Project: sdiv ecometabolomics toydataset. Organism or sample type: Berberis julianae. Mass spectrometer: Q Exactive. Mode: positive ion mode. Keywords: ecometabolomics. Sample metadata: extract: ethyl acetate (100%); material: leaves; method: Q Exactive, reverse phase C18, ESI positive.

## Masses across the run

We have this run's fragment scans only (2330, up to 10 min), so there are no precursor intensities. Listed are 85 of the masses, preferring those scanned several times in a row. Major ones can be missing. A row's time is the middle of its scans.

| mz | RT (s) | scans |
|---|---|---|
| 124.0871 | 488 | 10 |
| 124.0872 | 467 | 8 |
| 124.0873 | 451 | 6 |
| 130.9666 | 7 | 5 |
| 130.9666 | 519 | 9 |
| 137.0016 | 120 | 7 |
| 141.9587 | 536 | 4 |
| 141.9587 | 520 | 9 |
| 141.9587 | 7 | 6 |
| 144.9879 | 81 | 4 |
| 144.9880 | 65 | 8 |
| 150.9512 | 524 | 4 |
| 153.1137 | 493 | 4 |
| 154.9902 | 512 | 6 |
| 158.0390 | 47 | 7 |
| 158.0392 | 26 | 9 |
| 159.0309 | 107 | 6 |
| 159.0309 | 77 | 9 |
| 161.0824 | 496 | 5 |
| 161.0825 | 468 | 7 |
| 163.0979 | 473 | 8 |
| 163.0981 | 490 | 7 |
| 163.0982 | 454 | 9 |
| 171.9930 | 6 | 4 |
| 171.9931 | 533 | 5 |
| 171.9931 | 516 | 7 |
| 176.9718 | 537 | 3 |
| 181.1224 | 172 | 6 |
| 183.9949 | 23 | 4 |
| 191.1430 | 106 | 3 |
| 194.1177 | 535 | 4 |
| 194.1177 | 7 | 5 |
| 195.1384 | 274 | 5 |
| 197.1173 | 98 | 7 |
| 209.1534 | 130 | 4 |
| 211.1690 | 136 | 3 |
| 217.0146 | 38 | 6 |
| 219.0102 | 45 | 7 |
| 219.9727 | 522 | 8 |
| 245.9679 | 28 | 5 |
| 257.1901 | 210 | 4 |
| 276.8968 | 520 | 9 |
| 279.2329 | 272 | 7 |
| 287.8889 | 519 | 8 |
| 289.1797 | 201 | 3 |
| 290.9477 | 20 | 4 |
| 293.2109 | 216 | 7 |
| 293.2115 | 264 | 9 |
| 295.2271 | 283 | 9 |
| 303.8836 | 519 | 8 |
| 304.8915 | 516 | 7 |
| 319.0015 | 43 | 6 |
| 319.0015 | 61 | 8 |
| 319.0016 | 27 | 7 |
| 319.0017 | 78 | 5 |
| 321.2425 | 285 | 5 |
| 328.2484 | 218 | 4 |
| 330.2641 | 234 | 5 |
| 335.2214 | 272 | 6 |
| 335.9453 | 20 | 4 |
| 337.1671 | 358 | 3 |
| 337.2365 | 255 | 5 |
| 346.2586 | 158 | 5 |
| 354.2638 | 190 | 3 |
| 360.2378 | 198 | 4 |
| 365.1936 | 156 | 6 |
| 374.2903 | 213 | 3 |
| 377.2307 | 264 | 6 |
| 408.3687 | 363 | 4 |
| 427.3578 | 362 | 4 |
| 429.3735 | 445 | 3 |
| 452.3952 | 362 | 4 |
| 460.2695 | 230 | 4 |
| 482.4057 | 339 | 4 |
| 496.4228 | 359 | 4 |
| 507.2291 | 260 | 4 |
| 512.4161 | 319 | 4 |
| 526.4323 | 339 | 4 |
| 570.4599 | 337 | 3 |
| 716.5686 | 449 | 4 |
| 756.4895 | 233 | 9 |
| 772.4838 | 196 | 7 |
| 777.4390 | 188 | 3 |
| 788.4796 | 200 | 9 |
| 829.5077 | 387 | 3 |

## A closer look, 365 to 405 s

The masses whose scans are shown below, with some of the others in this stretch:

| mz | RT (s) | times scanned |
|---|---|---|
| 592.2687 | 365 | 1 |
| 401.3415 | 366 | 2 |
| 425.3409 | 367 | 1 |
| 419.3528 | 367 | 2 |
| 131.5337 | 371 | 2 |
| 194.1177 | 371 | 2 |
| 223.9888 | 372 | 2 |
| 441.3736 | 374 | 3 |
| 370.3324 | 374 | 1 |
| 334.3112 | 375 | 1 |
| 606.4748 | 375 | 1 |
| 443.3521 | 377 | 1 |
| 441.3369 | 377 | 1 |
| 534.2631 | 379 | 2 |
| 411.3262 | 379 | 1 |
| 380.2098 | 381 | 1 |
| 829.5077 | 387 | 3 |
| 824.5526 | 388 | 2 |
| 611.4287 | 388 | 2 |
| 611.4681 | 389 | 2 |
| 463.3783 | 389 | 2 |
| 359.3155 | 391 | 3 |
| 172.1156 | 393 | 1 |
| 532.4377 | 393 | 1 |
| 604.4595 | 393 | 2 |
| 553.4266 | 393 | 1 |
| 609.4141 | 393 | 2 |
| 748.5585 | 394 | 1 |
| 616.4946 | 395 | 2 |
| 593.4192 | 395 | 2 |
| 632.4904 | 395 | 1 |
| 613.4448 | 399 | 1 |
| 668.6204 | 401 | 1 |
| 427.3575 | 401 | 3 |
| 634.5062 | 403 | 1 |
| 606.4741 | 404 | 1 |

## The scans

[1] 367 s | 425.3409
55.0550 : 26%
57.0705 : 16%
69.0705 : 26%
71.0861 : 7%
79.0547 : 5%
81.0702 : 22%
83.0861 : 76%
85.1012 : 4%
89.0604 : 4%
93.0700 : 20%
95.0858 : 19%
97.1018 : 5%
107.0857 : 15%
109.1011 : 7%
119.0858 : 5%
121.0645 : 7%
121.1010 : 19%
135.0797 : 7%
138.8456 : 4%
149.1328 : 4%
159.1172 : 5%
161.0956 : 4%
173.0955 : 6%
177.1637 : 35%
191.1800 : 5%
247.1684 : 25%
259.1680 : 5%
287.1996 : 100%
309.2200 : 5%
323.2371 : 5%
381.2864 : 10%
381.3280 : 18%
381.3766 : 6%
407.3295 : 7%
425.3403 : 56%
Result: Composition C29H45O2+; not identified further. Estimated probability 0.99.
Fragment ions:
425.3403 C29H45O2+ (precursor)
323.2371 C23H31O+ (C6H14O lost)
191.1800 C14H23+
177.1637 C13H21+
159.1172 C12H15+
121.1010 C9H13+
121.0645 C8H9O+
119.0858 C9H11+
109.1011 C8H13+
107.0857 C8H11+
97.1018 C7H13+
95.0858 C7H11+
93.0700 C7H9+
83.0861 C6H11+
81.0702 C6H9+
79.0547 C6H7+
71.0861 C5H11+
69.0705 C5H9+
57.0705 C4H9+
55.0550 C4H7+

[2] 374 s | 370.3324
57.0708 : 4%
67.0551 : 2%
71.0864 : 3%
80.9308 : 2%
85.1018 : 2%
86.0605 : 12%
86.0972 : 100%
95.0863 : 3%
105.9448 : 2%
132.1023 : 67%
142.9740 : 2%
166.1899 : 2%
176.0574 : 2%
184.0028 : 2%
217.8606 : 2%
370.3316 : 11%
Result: Ion C22H44NO3+, likely [M+H]+ of C22H43NO3; structure open. Estimated probability 0.98. Likely class: Carboxylic acids and derivatives.
Fragment ions:
370.3316 C22H44NO3+ (precursor)
132.1023 C6H14NO2+
86.0972 C5H12N+
86.0605 C4H8NO+
57.0708 C4H9+

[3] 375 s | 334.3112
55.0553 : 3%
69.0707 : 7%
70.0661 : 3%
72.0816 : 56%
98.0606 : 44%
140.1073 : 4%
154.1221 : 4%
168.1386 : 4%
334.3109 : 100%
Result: Composition C22H40NO+; not identified further. Estimated probability 1.00. Likely class: Pyrrolidines.
Fragment ions:
334.3109 C22H40NO+ (precursor)
168.1386 C10H18NO+ (C12H22 lost)
140.1073 C8H14NO+ (C14H26 lost)
98.0606 C5H8NO+
72.0816 C4H10N+
70.0661 C4H8N+
69.0707 C5H9+
55.0553 C4H7+

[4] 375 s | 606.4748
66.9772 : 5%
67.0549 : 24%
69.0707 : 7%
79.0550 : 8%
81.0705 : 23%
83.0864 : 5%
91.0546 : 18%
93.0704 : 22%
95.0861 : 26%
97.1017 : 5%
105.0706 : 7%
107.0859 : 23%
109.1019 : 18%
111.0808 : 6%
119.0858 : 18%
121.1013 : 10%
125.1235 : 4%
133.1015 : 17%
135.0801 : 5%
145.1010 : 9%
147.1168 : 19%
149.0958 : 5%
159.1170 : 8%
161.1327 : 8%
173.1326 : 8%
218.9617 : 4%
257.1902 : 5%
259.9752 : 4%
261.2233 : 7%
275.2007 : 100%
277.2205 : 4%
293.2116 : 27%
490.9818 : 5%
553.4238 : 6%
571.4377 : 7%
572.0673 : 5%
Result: Ranked ion formulas (unconfirmed): C36H64NO6+ 0.53. Top candidate: [M+NH4]+ of C36H60O6. Under C36H64NO6+: assigned product ions: 571.4377 C36H59O5+, 553.4238 C36H57O4+, 293.2116 C18H29O3+, 275.2007 C18H27O2+, 261.2233 C18H29O+, 257.1902 C18H25O+, 173.1326 C13H17+, 161.1327 C12H17+, 159.1170 C12H15+, 149.0958 C10H13O+, 147.1168 C11H15+, 145.1010 C11H13+, 135.0801 C9H11O+, 133.1015 C10H13+, 121.1013 C9H13+, 119.0858 C9H11+, 111.0808 C7H11O+, 109.1019 C8H13+, 107.0859 C8H11+, 105.0706 C8H9+, 97.1017 C7H13+, 95.0861 C7H11+, 93.0704 C7H9+, 91.0546 C7H7+, 83.0864 C6H11+, 81.0705 C6H9+, 79.0550 C6H7+, 69.0707 C5H9+, 67.0549 C5H7+. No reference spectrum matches.

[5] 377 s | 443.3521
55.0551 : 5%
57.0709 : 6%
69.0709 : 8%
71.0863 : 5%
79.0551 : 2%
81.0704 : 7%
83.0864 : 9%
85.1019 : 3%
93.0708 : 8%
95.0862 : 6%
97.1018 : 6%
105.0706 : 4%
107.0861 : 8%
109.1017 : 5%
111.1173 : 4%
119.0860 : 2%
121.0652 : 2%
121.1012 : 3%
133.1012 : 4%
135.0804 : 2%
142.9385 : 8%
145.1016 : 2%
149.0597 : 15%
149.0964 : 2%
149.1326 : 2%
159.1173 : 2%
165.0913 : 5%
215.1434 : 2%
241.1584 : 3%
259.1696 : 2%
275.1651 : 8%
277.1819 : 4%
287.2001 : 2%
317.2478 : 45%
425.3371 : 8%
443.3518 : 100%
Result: Composition C29H47O3+; not identified further. Estimated probability 0.99.
Fragment ions:
443.3518 C29H47O3+ (precursor)
317.2478 C21H33O2+ (C8H14O lost)
277.1819 C17H25O3+ (C12H22 lost)
275.1651 C17H23O3+ (C12H24 lost)
241.1584 C17H21O+
165.0913 C10H13O2+
159.1173 C12H15+
149.1326 C11H17+
149.0964 C10H13O+
149.0597 C9H9O2+
135.0804 C9H11O+
133.1012 C10H13+
121.1012 C9H13+
121.0652 C8H9O+
119.0860 C9H11+
111.1173 C8H15+
109.1017 C8H13+
107.0861 C8H11+
105.0706 C8H9+
97.1018 C7H13+
95.0862 C7H11+
93.0708 C7H9+
85.1019 C6H13+
83.0864 C6H11+
81.0704 C6H9+
71.0863 C5H11+
69.0709 C5H9+
57.0709 C4H9+
55.0551 C4H7+

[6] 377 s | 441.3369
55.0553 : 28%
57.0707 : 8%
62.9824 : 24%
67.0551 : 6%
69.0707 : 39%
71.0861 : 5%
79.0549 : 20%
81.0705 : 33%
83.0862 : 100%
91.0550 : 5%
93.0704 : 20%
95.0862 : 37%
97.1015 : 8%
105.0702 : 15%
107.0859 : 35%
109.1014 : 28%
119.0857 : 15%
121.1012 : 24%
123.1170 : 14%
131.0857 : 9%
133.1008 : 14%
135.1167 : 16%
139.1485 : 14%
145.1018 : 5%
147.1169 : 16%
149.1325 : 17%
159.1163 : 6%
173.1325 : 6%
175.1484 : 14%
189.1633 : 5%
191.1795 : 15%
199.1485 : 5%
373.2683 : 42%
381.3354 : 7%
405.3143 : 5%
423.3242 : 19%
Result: Composition C29H45O3+; not identified further. Estimated probability 0.99.
Fragment ions:
405.3143 C29H41O+ (2 H2O lost)
199.1485 C15H19+
191.1795 C14H23+
175.1484 C13H19+
173.1325 C13H17+
149.1325 C11H17+
147.1169 C11H15+
145.1018 C11H13+
139.1485 C10H19+
135.1167 C10H15+
133.1008 C10H13+
131.0857 C10H11+
123.1170 C9H15+
121.1012 C9H13+
119.0857 C9H11+
109.1014 C8H13+
107.0859 C8H11+
105.0702 C8H9+
97.1015 C7H13+
95.0862 C7H11+
93.0704 C7H9+
91.0550 C7H7+
83.0862 C6H11+
81.0705 C6H9+
79.0549 C6H7+
71.0861 C5H11+
69.0707 C5H9+
67.0551 C5H7+
57.0707 C4H9+
55.0553 C4H7+

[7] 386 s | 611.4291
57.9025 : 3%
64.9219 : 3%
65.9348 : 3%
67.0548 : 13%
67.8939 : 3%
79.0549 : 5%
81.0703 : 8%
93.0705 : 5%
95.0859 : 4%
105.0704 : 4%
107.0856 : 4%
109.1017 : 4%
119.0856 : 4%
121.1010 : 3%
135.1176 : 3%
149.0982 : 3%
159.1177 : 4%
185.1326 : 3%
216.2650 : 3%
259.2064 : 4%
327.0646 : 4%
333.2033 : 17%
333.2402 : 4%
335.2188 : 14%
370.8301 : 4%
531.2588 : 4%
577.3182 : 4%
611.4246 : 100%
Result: By mass alone: 159.1177 C12H15+, 135.1176 C10H15+, 121.1010 C9H13+, 119.0856 C9H11+, 109.1017 C8H13+, 107.0856 C8H11+, 105.0704 C8H9+, 95.0859 C7H11+, 93.0705 C7H9+, 81.0703 C6H9+, 79.0549 C6H7+, 67.0548 C5H7+. No confident formula. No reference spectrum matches.

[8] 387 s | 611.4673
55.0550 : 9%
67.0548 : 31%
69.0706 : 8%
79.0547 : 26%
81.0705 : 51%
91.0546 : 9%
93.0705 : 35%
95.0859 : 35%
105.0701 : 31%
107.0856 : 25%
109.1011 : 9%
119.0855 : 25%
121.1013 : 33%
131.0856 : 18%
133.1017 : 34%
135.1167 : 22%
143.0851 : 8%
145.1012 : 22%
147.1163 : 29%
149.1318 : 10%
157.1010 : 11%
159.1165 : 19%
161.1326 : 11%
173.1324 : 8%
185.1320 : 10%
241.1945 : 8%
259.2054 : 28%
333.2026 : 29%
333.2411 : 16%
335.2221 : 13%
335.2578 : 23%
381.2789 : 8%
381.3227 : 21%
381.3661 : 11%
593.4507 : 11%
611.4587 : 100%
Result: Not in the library, but it fragments like DG 36:6 offset by -2.0157 = -H2. That gives C39H62O5 ([M+H]+). Suggests two fewer hydrogens (one more ring or double bond). Treat the relationship as a lead only.
Fragment ions:
335.2578 C21H35O3+
259.2054 C18H27O+
185.1320 C14H17+
173.1324 C13H17+
161.1326 C12H17+
159.1165 C12H15+
157.1010 C12H13+
145.1012 C11H13+
143.0851 C11H11+
135.1167 C10H15+
133.1017 C10H13+
131.0856 C10H11+
121.1013 C9H13+
119.0855 C9H11+
109.1011 C8H13+
107.0856 C8H11+
105.0701 C8H9+
95.0859 C7H11+
93.0705 C7H9+
91.0546 C7H7+
81.0705 C6H9+
79.0547 C6H7+
69.0706 C5H9+
67.0548 C5H7+
55.0550 C4H7+

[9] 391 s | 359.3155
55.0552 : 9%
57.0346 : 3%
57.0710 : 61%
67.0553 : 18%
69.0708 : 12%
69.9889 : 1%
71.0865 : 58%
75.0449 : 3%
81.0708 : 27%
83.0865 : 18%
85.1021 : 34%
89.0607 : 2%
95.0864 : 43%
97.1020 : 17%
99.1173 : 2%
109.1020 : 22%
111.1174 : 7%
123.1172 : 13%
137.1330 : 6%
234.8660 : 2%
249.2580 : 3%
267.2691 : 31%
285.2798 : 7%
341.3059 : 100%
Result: [M+H]+ of MG 18:0, C21H42O4; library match, given at the level the spectrum supports. Belongs to monoacylglycerol.
Fragment ions:
341.3059 C21H41O3+ (H2O lost)
285.2798 C18H37O2+ (C3H6O2 lost)
267.2691 C18H35O+ (C3H8O3 lost)
249.2580 C18H33+
137.1330 C10H17+
123.1172 C9H15+
111.1174 C8H15+
109.1020 C8H13+
99.1173 C7H15+
97.1020 C7H13+
95.0864 C7H11+
85.1021 C6H13+
83.0865 C6H11+
81.0708 C6H9+
75.0449 C3H7O2+
71.0865 C5H11+
69.0708 C5H9+
67.0553 C5H7+
57.0710 C4H9+
57.0346 C3H5O+
55.0552 C4H7+

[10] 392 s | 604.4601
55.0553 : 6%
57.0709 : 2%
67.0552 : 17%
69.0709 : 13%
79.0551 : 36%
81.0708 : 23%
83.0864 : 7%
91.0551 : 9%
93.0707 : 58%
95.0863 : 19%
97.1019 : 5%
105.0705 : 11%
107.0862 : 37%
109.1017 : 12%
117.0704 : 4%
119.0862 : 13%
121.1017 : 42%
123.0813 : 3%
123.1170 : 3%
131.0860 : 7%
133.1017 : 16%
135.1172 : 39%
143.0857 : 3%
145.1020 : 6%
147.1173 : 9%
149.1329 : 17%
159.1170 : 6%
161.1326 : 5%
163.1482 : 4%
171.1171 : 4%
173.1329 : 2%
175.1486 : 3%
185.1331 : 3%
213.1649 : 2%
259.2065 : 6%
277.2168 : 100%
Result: Tentative composition C36H62NO6+. Estimated probability 0.58.
Fragment ions:
277.2168 C18H29O2+
259.2065 C18H27O+
163.1482 C12H19+
161.1326 C12H17+
159.1170 C12H15+
149.1329 C11H17+
147.1173 C11H15+
145.1020 C11H13+
135.1172 C10H15+
133.1017 C10H13+
131.0860 C10H11+
121.1017 C9H13+
119.0862 C9H11+
117.0704 C9H9+
109.1017 C8H13+
107.0862 C8H11+
105.0705 C8H9+
97.1019 C7H13+
95.0863 C7H11+
93.0707 C7H9+
91.0551 C7H7+
83.0864 C6H11+
81.0708 C6H9+
79.0551 C6H7+
69.0709 C5H9+
67.0552 C5H7+
55.0553 C4H7+

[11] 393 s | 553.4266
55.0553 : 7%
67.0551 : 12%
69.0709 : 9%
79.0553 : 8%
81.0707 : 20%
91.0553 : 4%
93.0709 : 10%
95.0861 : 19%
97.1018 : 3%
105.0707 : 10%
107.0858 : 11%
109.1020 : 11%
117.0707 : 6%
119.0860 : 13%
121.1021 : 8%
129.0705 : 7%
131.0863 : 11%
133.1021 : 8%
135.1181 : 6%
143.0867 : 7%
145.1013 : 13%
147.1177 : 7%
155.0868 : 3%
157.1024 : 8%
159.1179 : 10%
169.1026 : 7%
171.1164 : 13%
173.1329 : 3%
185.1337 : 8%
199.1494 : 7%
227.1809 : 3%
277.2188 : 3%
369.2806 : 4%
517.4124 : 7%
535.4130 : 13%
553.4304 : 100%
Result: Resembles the [M+H]+ spectrum of Panaxatriol (CC1(C)CCCC(C)(C2CCC3(C)C2C(O)CC2C4(C)CCC(O)C(C)(C)C4C(O)CC23C)O1, m/z 477.3938); the precursor differs by +C6H4. That gives C36H56O4 ([M+H]+). The formula is firmer than the structure.
Fragment ions:
553.4304 C36H57O4+ (precursor)
199.1494 C15H19+
185.1337 C14H17+
173.1329 C13H17+
171.1164 C13H15+
169.1026 C13H13+
159.1179 C12H15+
157.1024 C12H13+
155.0868 C12H11+
147.1177 C11H15+
145.1013 C11H13+
143.0867 C11H11+
135.1181 C10H15+
133.1021 C10H13+
131.0863 C10H11+
121.1021 C9H13+
119.0860 C9H11+
117.0707 C9H9+
109.1020 C8H13+
107.0858 C8H11+
105.0707 C8H9+
95.0861 C7H11+
93.0709 C7H9+
91.0553 C7H7+
81.0707 C6H9+
79.0553 C6H7+
69.0709 C5H9+
67.0551 C5H7+
55.0553 C4H7+

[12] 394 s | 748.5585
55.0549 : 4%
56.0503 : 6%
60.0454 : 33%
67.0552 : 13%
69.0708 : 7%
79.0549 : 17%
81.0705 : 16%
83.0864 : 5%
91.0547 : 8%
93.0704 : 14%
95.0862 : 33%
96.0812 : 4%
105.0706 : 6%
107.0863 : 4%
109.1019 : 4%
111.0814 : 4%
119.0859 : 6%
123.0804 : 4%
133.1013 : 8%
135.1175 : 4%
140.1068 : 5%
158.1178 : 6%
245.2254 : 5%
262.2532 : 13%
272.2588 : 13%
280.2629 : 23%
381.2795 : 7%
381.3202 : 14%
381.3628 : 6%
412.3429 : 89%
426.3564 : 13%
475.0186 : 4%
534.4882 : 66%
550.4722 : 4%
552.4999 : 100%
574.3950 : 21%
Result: Ranked ion formulas (unconfirmed): C40H78NO11+ 0.69. Top candidate: [M+H]+ of C40H77NO11. Under C40H78NO11+: fragment formulas: 574.3950 C30H56NO9+, 552.4999 C34H66NO4+, 534.4882 C34H64NO3+, 412.3429 C24H46NO4+, 381.2795 C26H37O2+, 280.2629 C18H34NO+, 272.2588 C16H34NO2+, 262.2532 C18H32N+, 158.1178 C8H16NO2+, 140.1068 C8H14NO+, 135.1175 C10H15+, 133.1013 C10H13+, 123.0804 C8H11O+, 119.0859 C9H11+, 107.0863 C8H11+, 105.0706 C8H9+, 96.0812 C6H10N+, 95.0862 C7H11+, 93.0704 C7H9+, 91.0547 C7H7+, 83.0864 C6H11+, 81.0705 C6H9+, 79.0549 C6H7+, 69.0708 C5H9+, 67.0552 C5H7+, 60.0454 C2H6NO+, 56.0503 C3H6N+. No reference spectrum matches.

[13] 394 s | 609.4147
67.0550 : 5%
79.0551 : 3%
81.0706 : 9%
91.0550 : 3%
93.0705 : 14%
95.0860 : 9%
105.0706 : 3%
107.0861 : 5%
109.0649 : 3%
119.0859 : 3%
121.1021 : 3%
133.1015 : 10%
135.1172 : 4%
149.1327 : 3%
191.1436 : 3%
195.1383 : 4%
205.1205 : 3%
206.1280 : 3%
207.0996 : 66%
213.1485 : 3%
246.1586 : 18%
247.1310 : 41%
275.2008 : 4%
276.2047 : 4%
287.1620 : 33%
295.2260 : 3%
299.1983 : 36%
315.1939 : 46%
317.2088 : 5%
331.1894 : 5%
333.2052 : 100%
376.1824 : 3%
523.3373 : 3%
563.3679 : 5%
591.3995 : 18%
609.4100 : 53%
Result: By mass alone: 133.1015 C10H13+, 95.0860 C7H11+, 93.0705 C7H9+, 81.0706 C6H9+, 67.0550 C5H7+. No confident formula. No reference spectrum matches.

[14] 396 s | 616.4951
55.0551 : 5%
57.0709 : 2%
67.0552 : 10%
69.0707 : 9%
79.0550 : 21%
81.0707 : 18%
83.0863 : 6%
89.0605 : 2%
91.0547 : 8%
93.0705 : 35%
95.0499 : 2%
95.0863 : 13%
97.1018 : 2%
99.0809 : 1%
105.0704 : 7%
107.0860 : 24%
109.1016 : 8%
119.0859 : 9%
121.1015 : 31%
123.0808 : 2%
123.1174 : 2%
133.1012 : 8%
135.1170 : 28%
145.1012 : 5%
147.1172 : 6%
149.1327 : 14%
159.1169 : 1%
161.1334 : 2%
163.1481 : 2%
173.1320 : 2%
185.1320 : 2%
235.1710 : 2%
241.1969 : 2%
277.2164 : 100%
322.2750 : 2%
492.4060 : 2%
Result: Ranked ion formulas (unconfirmed): C38H66NO5+ 0.74. Top candidate: [M+NH4]+ of C38H62O5. Under C38H66NO5+: assigned product ions: 277.2164 C18H29O2+, 149.1327 C11H17+, 147.1172 C11H15+, 145.1012 C11H13+, 135.1170 C10H15+, 133.1012 C10H13+, 121.1015 C9H13+, 119.0859 C9H11+, 109.1016 C8H13+, 107.0860 C8H11+, 105.0704 C8H9+, 95.0863 C7H11+, 93.0705 C7H9+, 91.0547 C7H7+, 83.0863 C6H11+, 81.0707 C6H9+, 79.0550 C6H7+, 69.0707 C5H9+, 67.0552 C5H7+, 55.0551 C4H7+. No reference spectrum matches.

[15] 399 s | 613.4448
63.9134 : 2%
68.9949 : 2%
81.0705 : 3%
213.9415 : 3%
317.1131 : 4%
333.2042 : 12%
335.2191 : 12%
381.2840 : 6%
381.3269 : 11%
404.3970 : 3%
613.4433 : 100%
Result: Tentative composition C36H62NaO6+. Estimated probability 0.73.
Chance of each structure for C36H62O6 [M+Na]+:
CCCCC=CCCC=CCCCCCCCC(=O)OOOOC(=O)CCCCCCCC=CCCC=CCCCC, p=0.10
CC(C)C(OC(=O)OOC(=O)OC(C(C)C)C(C1CCCCC1)C1CCCCC1)C(C1CCCCC1)C1CCCCC1, p=0.04
something else, p=0.86
Fragment ions:
613.4433 C36H62NaO6+ (precursor)
335.2191 C18H32NaO4+
333.2042 C18H30NaO4+
81.0705 C6H9+
68.9949 CH2NaO2+

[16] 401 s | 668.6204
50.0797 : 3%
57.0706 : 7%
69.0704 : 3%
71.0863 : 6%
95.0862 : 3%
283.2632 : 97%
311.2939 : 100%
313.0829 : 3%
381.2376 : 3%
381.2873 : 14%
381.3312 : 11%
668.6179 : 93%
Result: Tentative composition C41H82NO5+.
Fragment ions:
668.6179 C41H82NO5+ (precursor)
311.2939 C20H39O2+
283.2632 C18H35O2+
71.0863 C5H11+
57.0706 C4H9+

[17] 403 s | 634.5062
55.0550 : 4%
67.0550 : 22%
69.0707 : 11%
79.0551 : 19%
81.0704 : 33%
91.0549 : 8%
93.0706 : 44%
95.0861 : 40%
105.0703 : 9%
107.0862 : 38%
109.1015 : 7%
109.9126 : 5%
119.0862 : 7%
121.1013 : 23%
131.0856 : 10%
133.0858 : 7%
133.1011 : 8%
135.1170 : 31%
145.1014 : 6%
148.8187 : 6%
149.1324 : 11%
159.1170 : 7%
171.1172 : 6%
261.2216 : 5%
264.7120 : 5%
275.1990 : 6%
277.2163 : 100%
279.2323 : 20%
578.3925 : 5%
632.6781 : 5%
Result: Ion C38H68NO6+, likely [M+NH4]+ of C38H64O6; structure open. Estimated probability 0.95.
Fragment ions:
279.2323 C18H31O2+
277.2163 C18H29O2+
261.2216 C18H29O+
171.1172 C13H15+
159.1170 C12H15+
149.1324 C11H17+
145.1014 C11H13+
135.1170 C10H15+
133.1011 C10H13+
131.0856 C10H11+
121.1013 C9H13+
119.0862 C9H11+
109.1015 C8H13+
107.0862 C8H11+
105.0703 C8H9+
95.0861 C7H11+
93.0706 C7H9+
91.0549 C7H7+
81.0704 C6H9+
79.0551 C6H7+
69.0707 C5H9+
67.0550 C5H7+
55.0550 C4H7+

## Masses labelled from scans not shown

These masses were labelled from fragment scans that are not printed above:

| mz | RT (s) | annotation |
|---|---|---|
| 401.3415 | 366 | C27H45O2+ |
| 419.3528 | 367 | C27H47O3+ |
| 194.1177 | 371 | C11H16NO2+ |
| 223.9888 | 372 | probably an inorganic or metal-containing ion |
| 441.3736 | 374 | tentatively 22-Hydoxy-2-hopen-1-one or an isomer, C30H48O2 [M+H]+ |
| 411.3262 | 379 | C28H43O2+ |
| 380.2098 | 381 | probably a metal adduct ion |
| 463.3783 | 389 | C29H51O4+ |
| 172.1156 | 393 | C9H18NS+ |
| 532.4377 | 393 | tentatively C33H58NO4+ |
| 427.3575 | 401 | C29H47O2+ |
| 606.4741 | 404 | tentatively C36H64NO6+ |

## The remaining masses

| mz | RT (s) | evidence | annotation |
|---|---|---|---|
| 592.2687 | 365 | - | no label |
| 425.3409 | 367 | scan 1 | C29H45O2+ |
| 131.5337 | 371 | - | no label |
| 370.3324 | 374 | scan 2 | probably C22H43NO3 [M+H]+ |
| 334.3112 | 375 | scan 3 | C22H40NO+ |
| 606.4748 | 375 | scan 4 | no label |
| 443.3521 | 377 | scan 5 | C29H47O3+ |
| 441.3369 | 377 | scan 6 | C29H45O3+ |
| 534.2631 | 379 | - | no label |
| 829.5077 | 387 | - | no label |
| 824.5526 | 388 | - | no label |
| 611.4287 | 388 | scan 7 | no label |
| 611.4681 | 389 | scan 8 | probably C39H62O5 [M+H]+ |
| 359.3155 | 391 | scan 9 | putatively MG 18:0, C21H42O4 [M+H]+ |
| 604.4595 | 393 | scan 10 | tentatively C36H62NO6+ |
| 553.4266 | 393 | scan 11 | probably C36H56O4 [M+H]+ |
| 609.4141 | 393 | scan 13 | no label |
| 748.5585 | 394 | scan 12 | no label |
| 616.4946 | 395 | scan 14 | no label |
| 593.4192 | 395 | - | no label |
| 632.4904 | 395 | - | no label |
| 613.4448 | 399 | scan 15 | tentatively C36H62NaO6+ |
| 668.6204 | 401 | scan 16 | tentatively C41H82NO5+ |
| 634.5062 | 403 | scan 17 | probably C38H64O6 [M+NH4]+ |